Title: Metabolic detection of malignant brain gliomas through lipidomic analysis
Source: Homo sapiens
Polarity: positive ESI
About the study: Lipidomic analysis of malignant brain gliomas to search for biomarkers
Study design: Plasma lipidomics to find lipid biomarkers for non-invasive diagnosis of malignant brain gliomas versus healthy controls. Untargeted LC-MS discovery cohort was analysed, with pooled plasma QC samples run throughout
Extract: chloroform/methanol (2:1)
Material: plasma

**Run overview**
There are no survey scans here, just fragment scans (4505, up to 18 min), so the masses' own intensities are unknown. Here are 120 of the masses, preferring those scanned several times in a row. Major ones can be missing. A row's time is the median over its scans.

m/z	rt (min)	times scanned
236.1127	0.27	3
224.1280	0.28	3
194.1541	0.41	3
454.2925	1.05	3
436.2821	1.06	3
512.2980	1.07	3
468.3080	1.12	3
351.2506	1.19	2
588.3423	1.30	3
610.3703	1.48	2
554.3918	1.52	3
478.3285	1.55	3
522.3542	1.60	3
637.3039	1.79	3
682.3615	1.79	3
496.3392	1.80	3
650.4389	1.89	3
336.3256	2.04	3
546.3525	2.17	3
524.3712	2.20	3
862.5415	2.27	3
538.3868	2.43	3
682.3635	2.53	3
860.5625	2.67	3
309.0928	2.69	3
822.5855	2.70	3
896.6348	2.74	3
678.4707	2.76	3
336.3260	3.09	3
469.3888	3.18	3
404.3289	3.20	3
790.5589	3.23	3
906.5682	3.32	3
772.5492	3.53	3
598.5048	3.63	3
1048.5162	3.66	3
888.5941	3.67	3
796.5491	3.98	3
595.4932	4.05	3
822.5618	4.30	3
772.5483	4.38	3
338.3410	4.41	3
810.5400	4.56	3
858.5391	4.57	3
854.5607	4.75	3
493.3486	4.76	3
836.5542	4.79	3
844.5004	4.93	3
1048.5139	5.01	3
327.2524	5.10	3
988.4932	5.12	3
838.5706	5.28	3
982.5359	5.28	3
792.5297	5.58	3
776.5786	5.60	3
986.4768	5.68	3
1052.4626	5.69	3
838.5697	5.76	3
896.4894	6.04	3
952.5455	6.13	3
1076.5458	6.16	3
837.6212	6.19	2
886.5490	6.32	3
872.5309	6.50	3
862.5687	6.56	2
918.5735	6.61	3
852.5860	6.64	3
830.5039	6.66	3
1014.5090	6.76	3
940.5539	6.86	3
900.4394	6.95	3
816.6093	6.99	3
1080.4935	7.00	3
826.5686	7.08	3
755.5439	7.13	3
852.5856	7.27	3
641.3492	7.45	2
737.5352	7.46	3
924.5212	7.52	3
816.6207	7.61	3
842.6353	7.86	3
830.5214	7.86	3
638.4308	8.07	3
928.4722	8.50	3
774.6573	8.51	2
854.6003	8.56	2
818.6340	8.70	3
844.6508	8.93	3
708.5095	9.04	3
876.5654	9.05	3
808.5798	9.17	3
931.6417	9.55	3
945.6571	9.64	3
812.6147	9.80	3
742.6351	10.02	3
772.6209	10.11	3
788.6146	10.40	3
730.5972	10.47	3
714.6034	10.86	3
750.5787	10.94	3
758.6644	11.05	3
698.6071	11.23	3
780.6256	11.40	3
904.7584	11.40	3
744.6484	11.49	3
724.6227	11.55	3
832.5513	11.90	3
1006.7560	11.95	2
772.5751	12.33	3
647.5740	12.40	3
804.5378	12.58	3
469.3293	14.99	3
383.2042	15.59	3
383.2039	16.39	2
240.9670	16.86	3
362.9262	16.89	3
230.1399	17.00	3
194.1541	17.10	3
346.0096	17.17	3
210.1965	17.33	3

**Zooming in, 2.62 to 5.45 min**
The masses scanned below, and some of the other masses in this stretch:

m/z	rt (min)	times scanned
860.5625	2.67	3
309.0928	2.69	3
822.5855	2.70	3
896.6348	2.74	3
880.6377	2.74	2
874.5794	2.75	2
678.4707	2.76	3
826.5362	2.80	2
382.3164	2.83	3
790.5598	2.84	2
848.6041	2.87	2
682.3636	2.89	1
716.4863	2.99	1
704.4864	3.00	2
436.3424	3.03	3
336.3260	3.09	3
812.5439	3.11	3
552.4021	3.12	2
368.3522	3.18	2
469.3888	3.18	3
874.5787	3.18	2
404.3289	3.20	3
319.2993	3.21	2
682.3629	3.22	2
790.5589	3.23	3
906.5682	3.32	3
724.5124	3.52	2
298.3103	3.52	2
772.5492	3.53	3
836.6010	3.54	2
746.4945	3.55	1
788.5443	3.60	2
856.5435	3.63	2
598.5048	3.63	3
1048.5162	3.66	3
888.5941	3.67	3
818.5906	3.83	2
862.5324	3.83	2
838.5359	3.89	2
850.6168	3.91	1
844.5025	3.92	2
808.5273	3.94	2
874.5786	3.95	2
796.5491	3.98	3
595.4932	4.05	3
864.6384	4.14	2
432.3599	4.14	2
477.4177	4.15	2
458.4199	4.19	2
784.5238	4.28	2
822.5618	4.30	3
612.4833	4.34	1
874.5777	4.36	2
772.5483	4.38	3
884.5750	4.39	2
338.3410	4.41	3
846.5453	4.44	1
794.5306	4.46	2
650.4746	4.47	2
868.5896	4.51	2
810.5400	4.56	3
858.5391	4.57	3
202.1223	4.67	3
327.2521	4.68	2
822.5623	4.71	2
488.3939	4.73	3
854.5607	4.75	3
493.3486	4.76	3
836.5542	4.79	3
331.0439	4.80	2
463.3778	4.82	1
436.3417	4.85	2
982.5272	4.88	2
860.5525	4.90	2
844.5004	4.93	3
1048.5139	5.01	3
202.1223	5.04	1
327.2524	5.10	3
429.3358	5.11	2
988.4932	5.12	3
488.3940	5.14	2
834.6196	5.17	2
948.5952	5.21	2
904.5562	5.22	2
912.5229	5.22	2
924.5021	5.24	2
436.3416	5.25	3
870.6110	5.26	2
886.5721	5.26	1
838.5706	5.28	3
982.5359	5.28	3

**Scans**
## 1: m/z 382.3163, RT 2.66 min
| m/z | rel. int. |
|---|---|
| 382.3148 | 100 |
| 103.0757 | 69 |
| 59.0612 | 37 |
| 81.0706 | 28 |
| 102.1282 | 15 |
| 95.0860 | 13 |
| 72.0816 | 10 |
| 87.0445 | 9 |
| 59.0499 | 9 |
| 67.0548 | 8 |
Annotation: Low-mass fragments fit 102.1282 C6H16N+, 95.0860 C7H11+, 87.0445 C4H7O2+, 81.0706 C6H9+, 72.0816 C4H10N+, 67.0548 C5H7+, 59.0612 C2H7N2+, 59.0499 C3H7O+. Ranked ion formulas (unconfirmed): C20H40N5O2+ 0.12.

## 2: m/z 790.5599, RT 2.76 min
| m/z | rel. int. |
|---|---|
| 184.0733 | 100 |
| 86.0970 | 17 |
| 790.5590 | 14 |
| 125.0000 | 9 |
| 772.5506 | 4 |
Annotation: A weak lead: PC 34:2;O2, C42H80NO10P, [M+H]+. (p = 0.64).
Fragment ions: m/z 790.5590 precursor | m/z 772.5506 C42H79NO9P+ | m/z 125.0000 C2H6O4P+ | m/z 86.0970 C5H12N+

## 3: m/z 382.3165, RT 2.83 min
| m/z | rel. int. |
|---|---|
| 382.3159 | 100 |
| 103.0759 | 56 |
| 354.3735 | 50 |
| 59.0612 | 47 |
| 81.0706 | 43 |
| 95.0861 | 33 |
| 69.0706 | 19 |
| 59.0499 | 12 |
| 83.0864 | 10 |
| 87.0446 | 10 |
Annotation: Low-mass fragments fit 95.0861 C7H11+, 87.0446 C4H7O2+, 83.0864 C6H11+, 81.0706 C6H9+, 69.0706 C5H9+, 59.0612 C2H7N2+, 59.0499 C3H7O+.

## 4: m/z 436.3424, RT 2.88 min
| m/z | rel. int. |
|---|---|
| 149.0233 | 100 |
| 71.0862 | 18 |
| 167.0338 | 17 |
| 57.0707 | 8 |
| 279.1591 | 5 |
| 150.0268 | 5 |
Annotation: Ion C26H46NO4+, likely [M+NH4]+ of C26H42O4; structure open. (p = 0.93).
Candidates for C26H42O4 [M+NH4]+, with the chance of each: Dinonyl phthalate, CCCCCCCCCOC(=O)c1ccccc1C(=O)OCCCCCCCCC, p=0.11 | Octyl decyl phthalate, CCCCCCCCCCOC(=O)c1ccccc1C(=O)OCCCCCCCC, p=0.05 | 1-O-heptyl 2-O-undecyl benzene-1,2-dicarboxylate, CCCCCCCCCCCOC(=O)c1ccccc1C(=O)OCCCCCCC, p=0.04 | bis(2-ethylheptyl) benzene-1,2-dicarboxylate, CCCCCC(CC)COC(=O)c1ccccc1C(=O)OCC(CC)CCCCC, p=0.03 | none of these, p=0.77
Fragment ions: m/z 279.1591 C16H23O4+ | m/z 167.0338 C8H7O4+ | m/z 149.0233 C8H5O3+ | m/z 71.0862 C5H11+ | m/z 57.0707 C4H9+

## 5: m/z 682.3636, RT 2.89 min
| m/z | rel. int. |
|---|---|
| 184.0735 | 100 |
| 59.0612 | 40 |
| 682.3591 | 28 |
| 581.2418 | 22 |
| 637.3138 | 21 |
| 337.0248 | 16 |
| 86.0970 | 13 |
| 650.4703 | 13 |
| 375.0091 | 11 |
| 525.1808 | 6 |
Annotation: Low-mass fragments fit 86.0970 C5H12N+, 59.0612 C2H7N2+.

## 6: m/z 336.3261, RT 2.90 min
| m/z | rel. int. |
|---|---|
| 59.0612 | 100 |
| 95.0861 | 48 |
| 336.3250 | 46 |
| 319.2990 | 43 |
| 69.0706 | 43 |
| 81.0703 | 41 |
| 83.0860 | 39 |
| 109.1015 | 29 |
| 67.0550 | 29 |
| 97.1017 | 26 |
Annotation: Tentative composition C22H42NO+. This scan alone may not settle the call. (p = 0.90).
Fragment ions: m/z 336.3250 precursor | m/z 319.2990 C22H39O+ | m/z 109.1015 C8H13+ | m/z 97.1017 C7H13+ | m/z 95.0861 C7H11+ | m/z 83.0860 C6H11+ | m/z 81.0703 C6H9+ | m/z 69.0706 C5H9+ | m/z 67.0550 C5H7+

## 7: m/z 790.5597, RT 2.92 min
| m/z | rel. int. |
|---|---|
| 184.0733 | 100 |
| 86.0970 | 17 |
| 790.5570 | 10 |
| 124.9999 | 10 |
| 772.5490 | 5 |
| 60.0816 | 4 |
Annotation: A weak lead: PC 34:2;O2, C42H80NO10P, [M+H]+. (p = 0.63).
Fragment ions: m/z 790.5570 precursor | m/z 772.5490 C42H79NO9P+ | m/z 124.9999 C2H6O4P+ | m/z 86.0970 C5H12N+ | m/z 60.0816 C3H10N+

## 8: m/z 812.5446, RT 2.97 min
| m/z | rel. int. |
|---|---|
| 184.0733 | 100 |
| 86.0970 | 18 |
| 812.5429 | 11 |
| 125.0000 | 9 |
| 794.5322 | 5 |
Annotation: Tentative composition C44H79NO10P+. (p = 0.85). Class: Glycerophospholipids. This scan alone may not settle the call.
Fragment ions: m/z 812.5429 precursor | m/z 794.5322 C44H77NO9P+ | m/z 125.0000 C2H6O4P+ | m/z 86.0970 C5H12N+

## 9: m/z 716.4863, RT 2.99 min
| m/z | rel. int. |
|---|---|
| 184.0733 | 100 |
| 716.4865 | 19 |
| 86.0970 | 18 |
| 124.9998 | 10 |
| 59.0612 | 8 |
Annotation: Low-mass fragments fit 86.0970 C5H12N+, 59.0612 C2H7N2+.

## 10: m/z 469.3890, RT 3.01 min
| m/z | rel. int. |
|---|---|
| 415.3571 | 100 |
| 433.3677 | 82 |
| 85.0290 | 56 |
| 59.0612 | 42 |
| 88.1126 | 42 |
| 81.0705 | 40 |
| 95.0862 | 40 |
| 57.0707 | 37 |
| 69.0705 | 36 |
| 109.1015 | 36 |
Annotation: Low-mass fragments fit 109.1015 C8H13+, 95.0862 C7H11+, 88.1126 C5H14N+, 85.0290 C4H5O2+, 81.0705 C6H9+, 69.0705 C5H9+, 59.0612 C2H7N2+, 57.0707 C4H9+.

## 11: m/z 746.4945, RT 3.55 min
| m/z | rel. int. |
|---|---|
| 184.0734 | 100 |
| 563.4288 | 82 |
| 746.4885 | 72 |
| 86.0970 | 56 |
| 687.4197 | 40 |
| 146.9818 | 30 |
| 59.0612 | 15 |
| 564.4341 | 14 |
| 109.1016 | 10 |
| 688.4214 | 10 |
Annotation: Low-mass fragments fit 109.1016 C8H13+, 86.0970 C5H12N+, 59.0612 C2H7N2+.

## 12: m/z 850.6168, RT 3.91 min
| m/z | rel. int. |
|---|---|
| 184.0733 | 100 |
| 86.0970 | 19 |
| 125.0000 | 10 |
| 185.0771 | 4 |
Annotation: Tentative composition C49H87NO8P+.

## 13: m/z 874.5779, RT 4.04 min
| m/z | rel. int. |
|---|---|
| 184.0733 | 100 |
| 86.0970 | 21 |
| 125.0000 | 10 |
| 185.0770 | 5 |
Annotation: Tentative composition C44H86NNaO12P+. Another ion of the same compound would help confirm this. (p = 0.62).
Fragment ions: m/z 86.0970 C5H12N+

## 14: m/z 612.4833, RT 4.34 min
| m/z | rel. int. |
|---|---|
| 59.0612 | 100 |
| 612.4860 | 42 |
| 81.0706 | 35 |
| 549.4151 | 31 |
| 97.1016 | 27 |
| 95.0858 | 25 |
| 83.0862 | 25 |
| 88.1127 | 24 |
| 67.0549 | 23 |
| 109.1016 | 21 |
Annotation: Tentative composition C35H66NO7+. (p = 0.56).
Fragment ions: m/z 612.4860 precursor | m/z 549.4151 C33H57O6+ | m/z 109.1016 C8H13+ | m/z 97.1016 C7H13+ | m/z 95.0858 C7H11+ | m/z 83.0862 C6H11+ | m/z 81.0706 C6H9+ | m/z 67.0549 C5H7+

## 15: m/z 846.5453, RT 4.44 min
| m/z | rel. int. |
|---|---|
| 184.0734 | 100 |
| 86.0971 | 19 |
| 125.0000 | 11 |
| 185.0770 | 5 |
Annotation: A weak lead: PC 36:4;O4, C44H80NO12P, [M+H]+. (p = 0.51).
Fragment ions: m/z 125.0000 C2H6O4P+ | m/z 86.0971 C5H12N+

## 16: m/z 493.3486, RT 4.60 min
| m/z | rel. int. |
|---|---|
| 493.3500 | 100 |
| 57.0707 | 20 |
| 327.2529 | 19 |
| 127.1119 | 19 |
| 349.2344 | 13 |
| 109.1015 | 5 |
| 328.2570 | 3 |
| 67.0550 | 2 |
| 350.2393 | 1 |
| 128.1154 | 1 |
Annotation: Tentative composition C27H50NaO6+.
Fragment ions: m/z 493.3500 precursor | m/z 349.2344 C19H34NaO4+ | m/z 127.1119 C8H15O+ | m/z 109.1015 C8H13+ | m/z 67.0550 C5H7+ | m/z 57.0707 C4H9+

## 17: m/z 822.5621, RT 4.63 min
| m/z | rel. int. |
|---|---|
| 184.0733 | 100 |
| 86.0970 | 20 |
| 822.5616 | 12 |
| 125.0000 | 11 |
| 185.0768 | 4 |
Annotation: Tentative composition C44H82NNaO9P+. Another ion of the same compound would help confirm this. (p = 0.86).
Fragment ions: m/z 822.5616 precursor | m/z 86.0970 C5H12N+

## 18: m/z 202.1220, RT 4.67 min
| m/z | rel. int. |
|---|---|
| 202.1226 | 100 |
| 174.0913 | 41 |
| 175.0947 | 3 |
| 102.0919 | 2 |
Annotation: [M+H]+ of C13H15NO; best candidate, uncertain: 6-ethoxy-2,4-dimethylquinoline, CCOc1ccc2nc(C)cc(C)c2c1. (p = 0.66).
Candidates for C13H15NO [M+H]+, with the chance of each: 6-ethoxy-2,4-dimethylquinoline, CCOc1ccc2nc(C)cc(C)c2c1, p=0.66 | none of these, p=0.34
Fragment ions: m/z 202.1226 precursor | m/z 174.0913 C11H12NO+ | m/z 102.0919 C5H12NO+

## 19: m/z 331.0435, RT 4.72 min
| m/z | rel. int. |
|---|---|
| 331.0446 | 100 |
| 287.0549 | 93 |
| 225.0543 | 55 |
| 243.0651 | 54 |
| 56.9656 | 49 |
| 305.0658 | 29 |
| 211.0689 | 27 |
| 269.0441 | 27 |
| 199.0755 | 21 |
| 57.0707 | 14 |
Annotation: Losses from the precursor: CO2 to 287.0549. Low-mass fragments fit 57.0707 C4H9+. Ranked ion formulas (unconfirmed): C10H12N4O7P+ 0.28.

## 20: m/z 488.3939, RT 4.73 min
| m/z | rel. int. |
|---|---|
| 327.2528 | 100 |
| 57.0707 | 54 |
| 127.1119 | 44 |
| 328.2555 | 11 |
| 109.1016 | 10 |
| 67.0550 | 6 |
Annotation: Tentative composition C27H54NO6+.
Fragment ions: m/z 327.2528 C19H35O4+ | m/z 127.1119 C8H15O+ | m/z 109.1016 C8H13+ | m/z 67.0550 C5H7+ | m/z 57.0707 C4H9+

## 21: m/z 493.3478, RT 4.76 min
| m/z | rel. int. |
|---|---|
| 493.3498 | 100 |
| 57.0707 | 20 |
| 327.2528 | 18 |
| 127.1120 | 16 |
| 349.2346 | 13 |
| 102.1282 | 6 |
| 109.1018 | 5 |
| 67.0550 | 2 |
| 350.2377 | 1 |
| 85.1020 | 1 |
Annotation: Tentative composition C27H50NaO6+.
Fragment ions: m/z 493.3498 precursor | m/z 349.2346 C19H34NaO4+ | m/z 127.1120 C8H15O+ | m/z 109.1018 C8H13+ | m/z 85.1020 C6H13+ | m/z 67.0550 C5H7+ | m/z 57.0707 C4H9+

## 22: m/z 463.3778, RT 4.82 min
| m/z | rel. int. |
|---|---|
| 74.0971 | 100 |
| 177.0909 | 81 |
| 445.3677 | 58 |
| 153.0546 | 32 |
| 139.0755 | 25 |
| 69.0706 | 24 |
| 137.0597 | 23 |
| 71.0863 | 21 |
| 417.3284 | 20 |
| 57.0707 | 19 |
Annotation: Ion C29H51O4+, likely [M+H]+ of C29H50O4; structure open. (p = 0.71).
Candidates for C29H50O4 [M+H]+, with the chance of each: Alpha-Tocospiro A, CC(=O)C1(O)C(C)=C(C)C(=O)C12CCC(C)(CCCC(C)CCCC(C)CCCC(C)C)O2, p=0.08 | CC1=C(C)C(=O)C2(CCC(C)(O)CCCC(C)CCCC(C)CCCC(C)C)OC2(C)C1=O, p=0.05 | CC(=O)C12OC(C)(CCCC(C)CCCC(C)CCCC(C)C)CCC1(O)C(=O)C(C)=C2C, p=0.05 | none of these, p=0.82
Fragment ions: m/z 445.3677 C29H49O3+ | m/z 177.0909 C11H13O2+ | m/z 153.0546 C8H9O3+ | m/z 139.0755 C8H11O2+ | m/z 137.0597 C8H9O2+ | m/z 71.0863 C5H11+ | m/z 69.0706 C5H9+ | m/z 57.0707 C4H9+

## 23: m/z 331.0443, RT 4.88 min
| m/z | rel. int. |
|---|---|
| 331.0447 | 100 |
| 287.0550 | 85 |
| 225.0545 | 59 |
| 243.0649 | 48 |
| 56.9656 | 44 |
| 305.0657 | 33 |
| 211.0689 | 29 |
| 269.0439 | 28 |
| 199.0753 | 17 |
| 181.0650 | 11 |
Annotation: Losses from the precursor: CO2 to 287.0550.

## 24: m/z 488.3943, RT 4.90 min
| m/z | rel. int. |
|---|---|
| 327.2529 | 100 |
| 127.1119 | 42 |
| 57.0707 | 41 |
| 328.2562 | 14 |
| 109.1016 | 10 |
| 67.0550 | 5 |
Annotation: Tentative composition C27H54NO6+.
Fragment ions: m/z 327.2529 C19H35O4+ | m/z 127.1119 C8H15O+ | m/z 109.1016 C8H13+ | m/z 67.0550 C5H7+ | m/z 57.0707 C4H9+

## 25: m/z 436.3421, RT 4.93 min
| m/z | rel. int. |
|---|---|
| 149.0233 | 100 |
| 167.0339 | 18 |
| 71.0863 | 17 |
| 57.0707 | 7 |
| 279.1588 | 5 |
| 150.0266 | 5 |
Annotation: Ion C26H46NO4+, likely [M+NH4]+ of C26H42O4; structure open. (p = 0.93).
Candidates for C26H42O4 [M+NH4]+, with the chance of each: Dinonyl phthalate, CCCCCCCCCOC(=O)c1ccccc1C(=O)OCCCCCCCCC, p=0.11 | Octyl decyl phthalate, CCCCCCCCCCOC(=O)c1ccccc1C(=O)OCCCCCCCC, p=0.05 | 1-O-heptyl 2-O-undecyl benzene-1,2-dicarboxylate, CCCCCCCCCCCOC(=O)c1ccccc1C(=O)OCCCCCCC, p=0.04 | bis(2-ethylheptyl) benzene-1,2-dicarboxylate, CCCCCC(CC)COC(=O)c1ccccc1C(=O)OCC(CC)CCCCC, p=0.03 | none of these, p=0.77
Fragment ions: m/z 279.1588 C16H23O4+ | m/z 167.0339 C8H7O4+ | m/z 149.0233 C8H5O3+ | m/z 71.0863 C5H11+ | m/z 57.0707 C4H9+

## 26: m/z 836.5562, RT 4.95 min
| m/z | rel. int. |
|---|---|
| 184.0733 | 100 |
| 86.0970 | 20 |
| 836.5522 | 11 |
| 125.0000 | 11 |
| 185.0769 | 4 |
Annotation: A weak lead: PC 42:10, C50H80NO8P, [M+H-H2O]+. Another ion of the same compound would help confirm this. (p = 0.51).
Fragment ions: m/z 836.5522 precursor | m/z 125.0000 C2H6O4P+ | m/z 86.0970 C5H12N+

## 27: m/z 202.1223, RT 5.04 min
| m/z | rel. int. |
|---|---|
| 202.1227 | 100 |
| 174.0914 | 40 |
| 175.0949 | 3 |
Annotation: [M+H]+ of C13H15NO; best candidate, uncertain: 6-ethoxy-2,4-dimethylquinoline, CCOc1ccc2nc(C)cc(C)c2c1. (p = 0.67).
Candidates for C13H15NO [M+H]+, with the chance of each: 6-ethoxy-2,4-dimethylquinoline, CCOc1ccc2nc(C)cc(C)c2c1, p=0.67 | none of these, p=0.33
Fragment ions: m/z 202.1227 precursor | m/z 174.0914 C11H12NO+

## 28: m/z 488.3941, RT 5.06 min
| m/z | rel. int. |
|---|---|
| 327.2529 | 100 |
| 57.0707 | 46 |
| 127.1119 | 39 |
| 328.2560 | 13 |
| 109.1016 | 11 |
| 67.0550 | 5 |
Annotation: Tentative composition C27H54NO6+.
Fragment ions: m/z 327.2529 C19H35O4+ | m/z 127.1119 C8H15O+ | m/z 109.1016 C8H13+ | m/z 67.0550 C5H7+ | m/z 57.0707 C4H9+

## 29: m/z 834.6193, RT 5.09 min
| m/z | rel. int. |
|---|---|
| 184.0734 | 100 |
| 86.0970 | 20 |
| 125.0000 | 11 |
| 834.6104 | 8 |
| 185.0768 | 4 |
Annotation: A weak lead: PC 37:1;O2, C45H88NO10P, [M+H]+. (p = 0.50).
Fragment ions: m/z 125.0000 C2H6O4P+ | m/z 86.0970 C5H12N+

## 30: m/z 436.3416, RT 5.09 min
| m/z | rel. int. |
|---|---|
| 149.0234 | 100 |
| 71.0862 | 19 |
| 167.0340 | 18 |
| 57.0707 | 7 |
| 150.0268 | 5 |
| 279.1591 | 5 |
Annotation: Ion C26H46NO4+, likely [M+NH4]+ of C26H42O4; structure open. (p = 0.93).
Candidates for C26H42O4 [M+NH4]+, with the chance of each: Dinonyl phthalate, CCCCCCCCCOC(=O)c1ccccc1C(=O)OCCCCCCCCC, p=0.11 | Octyl decyl phthalate, CCCCCCCCCCOC(=O)c1ccccc1C(=O)OCCCCCCCC, p=0.05 | 1-O-heptyl 2-O-undecyl benzene-1,2-dicarboxylate, CCCCCCCCCCCOC(=O)c1ccccc1C(=O)OCCCCCCC, p=0.04 | bis(2-ethylheptyl) benzene-1,2-dicarboxylate, CCCCCC(CC)COC(=O)c1ccccc1C(=O)OCC(CC)CCCCC, p=0.03 | none of these, p=0.77
Fragment ions: m/z 279.1591 C16H23O4+ | m/z 167.0340 C8H7O4+ | m/z 149.0234 C8H5O3+ | m/z 71.0862 C5H11+ | m/z 57.0707 C4H9+

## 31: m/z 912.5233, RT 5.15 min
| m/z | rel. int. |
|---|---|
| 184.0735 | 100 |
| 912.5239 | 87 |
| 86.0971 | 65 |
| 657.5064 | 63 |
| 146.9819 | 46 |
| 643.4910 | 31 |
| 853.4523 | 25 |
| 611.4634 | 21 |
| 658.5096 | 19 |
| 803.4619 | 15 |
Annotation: Losses from the precursor: C3H9N to 853.4523. Low-mass fragments fit 86.0971 C5H12N+.

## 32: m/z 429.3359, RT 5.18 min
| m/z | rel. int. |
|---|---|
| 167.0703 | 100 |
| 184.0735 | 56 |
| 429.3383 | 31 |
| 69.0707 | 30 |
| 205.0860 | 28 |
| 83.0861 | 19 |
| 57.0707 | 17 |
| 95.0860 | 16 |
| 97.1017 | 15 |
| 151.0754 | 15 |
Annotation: Low-mass fragments fit 97.1017 C7H13+, 95.0860 C7H11+, 83.0861 C6H11+, 69.0707 C5H9+, 57.0707 C4H9+.

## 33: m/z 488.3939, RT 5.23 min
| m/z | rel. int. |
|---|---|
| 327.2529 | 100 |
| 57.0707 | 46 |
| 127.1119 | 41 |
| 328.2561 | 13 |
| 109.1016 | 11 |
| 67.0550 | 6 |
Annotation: Tentative composition C27H54NO6+.
Fragment ions: m/z 327.2529 C19H35O4+ | m/z 127.1119 C8H15O+ | m/z 109.1016 C8H13+ | m/z 67.0550 C5H7+ | m/z 57.0707 C4H9+

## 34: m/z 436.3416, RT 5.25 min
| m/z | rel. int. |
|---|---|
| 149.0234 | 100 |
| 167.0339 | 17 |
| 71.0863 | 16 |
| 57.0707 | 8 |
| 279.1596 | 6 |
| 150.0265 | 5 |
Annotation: Ion C26H46NO4+, likely [M+NH4]+ of C26H42O4; structure open. (p = 0.93). Class: Benzene and substituted derivatives.
Candidates for C26H42O4 [M+NH4]+, with the chance of each: Dinonyl phthalate, CCCCCCCCCOC(=O)c1ccccc1C(=O)OCCCCCCCCC, p=0.11 | Octyl decyl phthalate, CCCCCCCCCCOC(=O)c1ccccc1C(=O)OCCCCCCCC, p=0.05 | 1-O-heptyl 2-O-undecyl benzene-1,2-dicarboxylate, CCCCCCCCCCCOC(=O)c1ccccc1C(=O)OCCCCCCC, p=0.04 | bis(2-ethylheptyl) benzene-1,2-dicarboxylate, CCCCCC(CC)COC(=O)c1ccccc1C(=O)OCC(CC)CCCCC, p=0.03 | none of these, p=0.77
Fragment ions: m/z 279.1596 C16H23O4+ | m/z 167.0339 C8H7O4+ | m/z 149.0234 C8H5O3+ | m/z 71.0863 C5H11+ | m/z 57.0707 C4H9+

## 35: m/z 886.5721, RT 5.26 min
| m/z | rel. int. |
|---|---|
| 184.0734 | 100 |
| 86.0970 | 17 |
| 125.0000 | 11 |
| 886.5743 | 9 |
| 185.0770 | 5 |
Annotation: Tentative composition C45H86NNaO12P+. Another ion of the same compound would help confirm this. (p = 0.52).
Fragment ions: m/z 886.5743 precursor | m/z 86.0970 C5H12N+

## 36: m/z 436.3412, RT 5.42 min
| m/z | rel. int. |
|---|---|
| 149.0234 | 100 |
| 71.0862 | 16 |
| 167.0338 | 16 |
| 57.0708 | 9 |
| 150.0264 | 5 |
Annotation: Ion C26H46NO4+, likely [M+NH4]+ of C26H42O4; structure open. (p = 0.93).
Candidates for C26H42O4 [M+NH4]+, with the chance of each: Dinonyl phthalate, CCCCCCCCCOC(=O)c1ccccc1C(=O)OCCCCCCCCC, p=0.11 | Octyl decyl phthalate, CCCCCCCCCCOC(=O)c1ccccc1C(=O)OCCCCCCCC, p=0.05 | 1-O-heptyl 2-O-undecyl benzene-1,2-dicarboxylate, CCCCCCCCCCCOC(=O)c1ccccc1C(=O)OCCCCCCC, p=0.04 | bis(2-ethylheptyl) benzene-1,2-dicarboxylate, CCCCCC(CC)COC(=O)c1ccccc1C(=O)OCC(CC)CCCCC, p=0.03 | none of these, p=0.77
Fragment ions: m/z 167.0338 C8H7O4+ | m/z 149.0234 C8H5O3+ | m/z 71.0862 C5H11+ | m/z 57.0708 C4H9+

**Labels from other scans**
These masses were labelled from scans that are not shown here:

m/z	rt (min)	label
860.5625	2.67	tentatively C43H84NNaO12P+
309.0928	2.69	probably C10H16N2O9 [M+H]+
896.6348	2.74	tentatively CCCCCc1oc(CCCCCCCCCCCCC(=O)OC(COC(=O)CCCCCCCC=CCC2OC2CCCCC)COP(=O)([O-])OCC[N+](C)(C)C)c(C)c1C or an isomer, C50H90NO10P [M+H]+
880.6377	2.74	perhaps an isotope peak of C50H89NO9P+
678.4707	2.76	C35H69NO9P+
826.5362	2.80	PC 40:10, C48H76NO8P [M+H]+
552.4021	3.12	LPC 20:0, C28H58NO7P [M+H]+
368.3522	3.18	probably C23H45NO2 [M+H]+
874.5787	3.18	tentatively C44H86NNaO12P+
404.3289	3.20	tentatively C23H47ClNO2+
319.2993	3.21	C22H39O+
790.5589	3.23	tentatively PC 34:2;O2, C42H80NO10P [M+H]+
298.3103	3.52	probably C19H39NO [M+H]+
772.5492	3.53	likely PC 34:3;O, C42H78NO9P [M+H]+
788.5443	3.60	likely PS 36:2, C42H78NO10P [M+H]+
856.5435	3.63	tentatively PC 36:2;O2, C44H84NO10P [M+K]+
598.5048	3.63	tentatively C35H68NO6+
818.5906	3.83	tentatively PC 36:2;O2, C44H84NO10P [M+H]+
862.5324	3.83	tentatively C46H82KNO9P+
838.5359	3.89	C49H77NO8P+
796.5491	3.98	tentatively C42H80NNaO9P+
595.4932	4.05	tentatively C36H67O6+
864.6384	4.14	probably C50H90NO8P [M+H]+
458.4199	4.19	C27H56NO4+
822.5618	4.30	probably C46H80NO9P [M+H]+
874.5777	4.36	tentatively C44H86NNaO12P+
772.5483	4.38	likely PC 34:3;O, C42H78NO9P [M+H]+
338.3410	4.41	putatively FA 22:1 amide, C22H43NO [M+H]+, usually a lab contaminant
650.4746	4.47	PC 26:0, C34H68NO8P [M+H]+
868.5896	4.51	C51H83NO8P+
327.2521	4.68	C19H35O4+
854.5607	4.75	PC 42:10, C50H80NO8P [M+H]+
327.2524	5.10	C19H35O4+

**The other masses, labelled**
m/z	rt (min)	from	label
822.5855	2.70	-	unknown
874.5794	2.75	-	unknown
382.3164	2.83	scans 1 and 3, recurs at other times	unknown (perhaps background, or a peak's tail)
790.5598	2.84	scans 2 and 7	tentatively PC 34:2;O2, C42H80NO10P [M+H]+
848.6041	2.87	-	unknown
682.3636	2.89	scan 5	unknown
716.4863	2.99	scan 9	unknown
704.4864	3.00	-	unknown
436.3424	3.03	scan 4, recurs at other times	probably C26H42O4 [M+NH4]+ (perhaps background, or a peak's tail)
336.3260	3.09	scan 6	tentatively C22H42NO+
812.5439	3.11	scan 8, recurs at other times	tentatively C44H79NO10P+ (perhaps background, or a peak's tail)
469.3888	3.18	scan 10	unknown
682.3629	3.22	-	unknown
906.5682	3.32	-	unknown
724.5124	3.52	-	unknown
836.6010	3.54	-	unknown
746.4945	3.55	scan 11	unknown
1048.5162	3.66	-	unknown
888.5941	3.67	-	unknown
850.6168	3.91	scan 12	perhaps an isotope peak of C49H87NO8P+
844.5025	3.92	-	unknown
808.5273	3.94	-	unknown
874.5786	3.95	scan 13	tentatively C44H86NNaO12P+
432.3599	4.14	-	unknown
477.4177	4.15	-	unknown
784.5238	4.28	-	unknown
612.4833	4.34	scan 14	tentatively C35H66NO7+
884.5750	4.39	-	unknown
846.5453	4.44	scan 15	tentatively PC 36:4;O4, C44H80NO12P [M+H]+
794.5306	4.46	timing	probably [M+Na]+ of the molecule that gives 772.5483 (likely PC 34:3;O)
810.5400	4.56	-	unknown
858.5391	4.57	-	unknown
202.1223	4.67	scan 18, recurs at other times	tentatively 6-ethoxy-2,4-dimethylquinoline, C13H15NO [M+H]+ (perhaps background, or a peak's tail)
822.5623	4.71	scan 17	tentatively C44H82NNaO9P+
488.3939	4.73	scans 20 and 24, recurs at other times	tentatively C27H54NO6+ (perhaps background, or a peak's tail)
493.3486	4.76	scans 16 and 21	tentatively C27H50NaO6+
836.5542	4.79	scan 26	tentatively PC 42:10, C50H80NO8P [M+H-H2O]+
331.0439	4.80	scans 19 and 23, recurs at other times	unknown (perhaps background, or a peak's tail)
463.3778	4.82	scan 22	probably C29H50O4 [M+H]+
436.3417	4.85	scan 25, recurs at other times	probably C26H42O4 [M+NH4]+ (perhaps background, or a peak's tail)
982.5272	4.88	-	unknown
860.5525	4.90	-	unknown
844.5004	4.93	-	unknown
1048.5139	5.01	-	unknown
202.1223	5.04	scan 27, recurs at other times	tentatively 6-ethoxy-2,4-dimethylquinoline, C13H15NO [M+H]+ (perhaps background, or a peak's tail)
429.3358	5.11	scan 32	unknown
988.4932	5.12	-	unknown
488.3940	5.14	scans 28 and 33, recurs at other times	tentatively C27H54NO6+ (perhaps background, or a peak's tail)
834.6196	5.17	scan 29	tentatively PC 37:1;O2, C45H88NO10P [M+H]+
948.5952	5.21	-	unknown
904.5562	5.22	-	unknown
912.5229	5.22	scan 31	unknown
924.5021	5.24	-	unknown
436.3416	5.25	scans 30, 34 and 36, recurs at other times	probably C26H42O4 [M+NH4]+ (perhaps background, or a peak's tail)
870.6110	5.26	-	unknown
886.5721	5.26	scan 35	tentatively C45H86NNaO12P+
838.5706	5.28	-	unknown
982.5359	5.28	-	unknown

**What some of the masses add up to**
- At 4.38 min, 2 masses probably come from one molecule, likely PC 34:3;O (C42H78NO9P): 772.5483 [M+H]+ and 794.5306 [M+Na]+.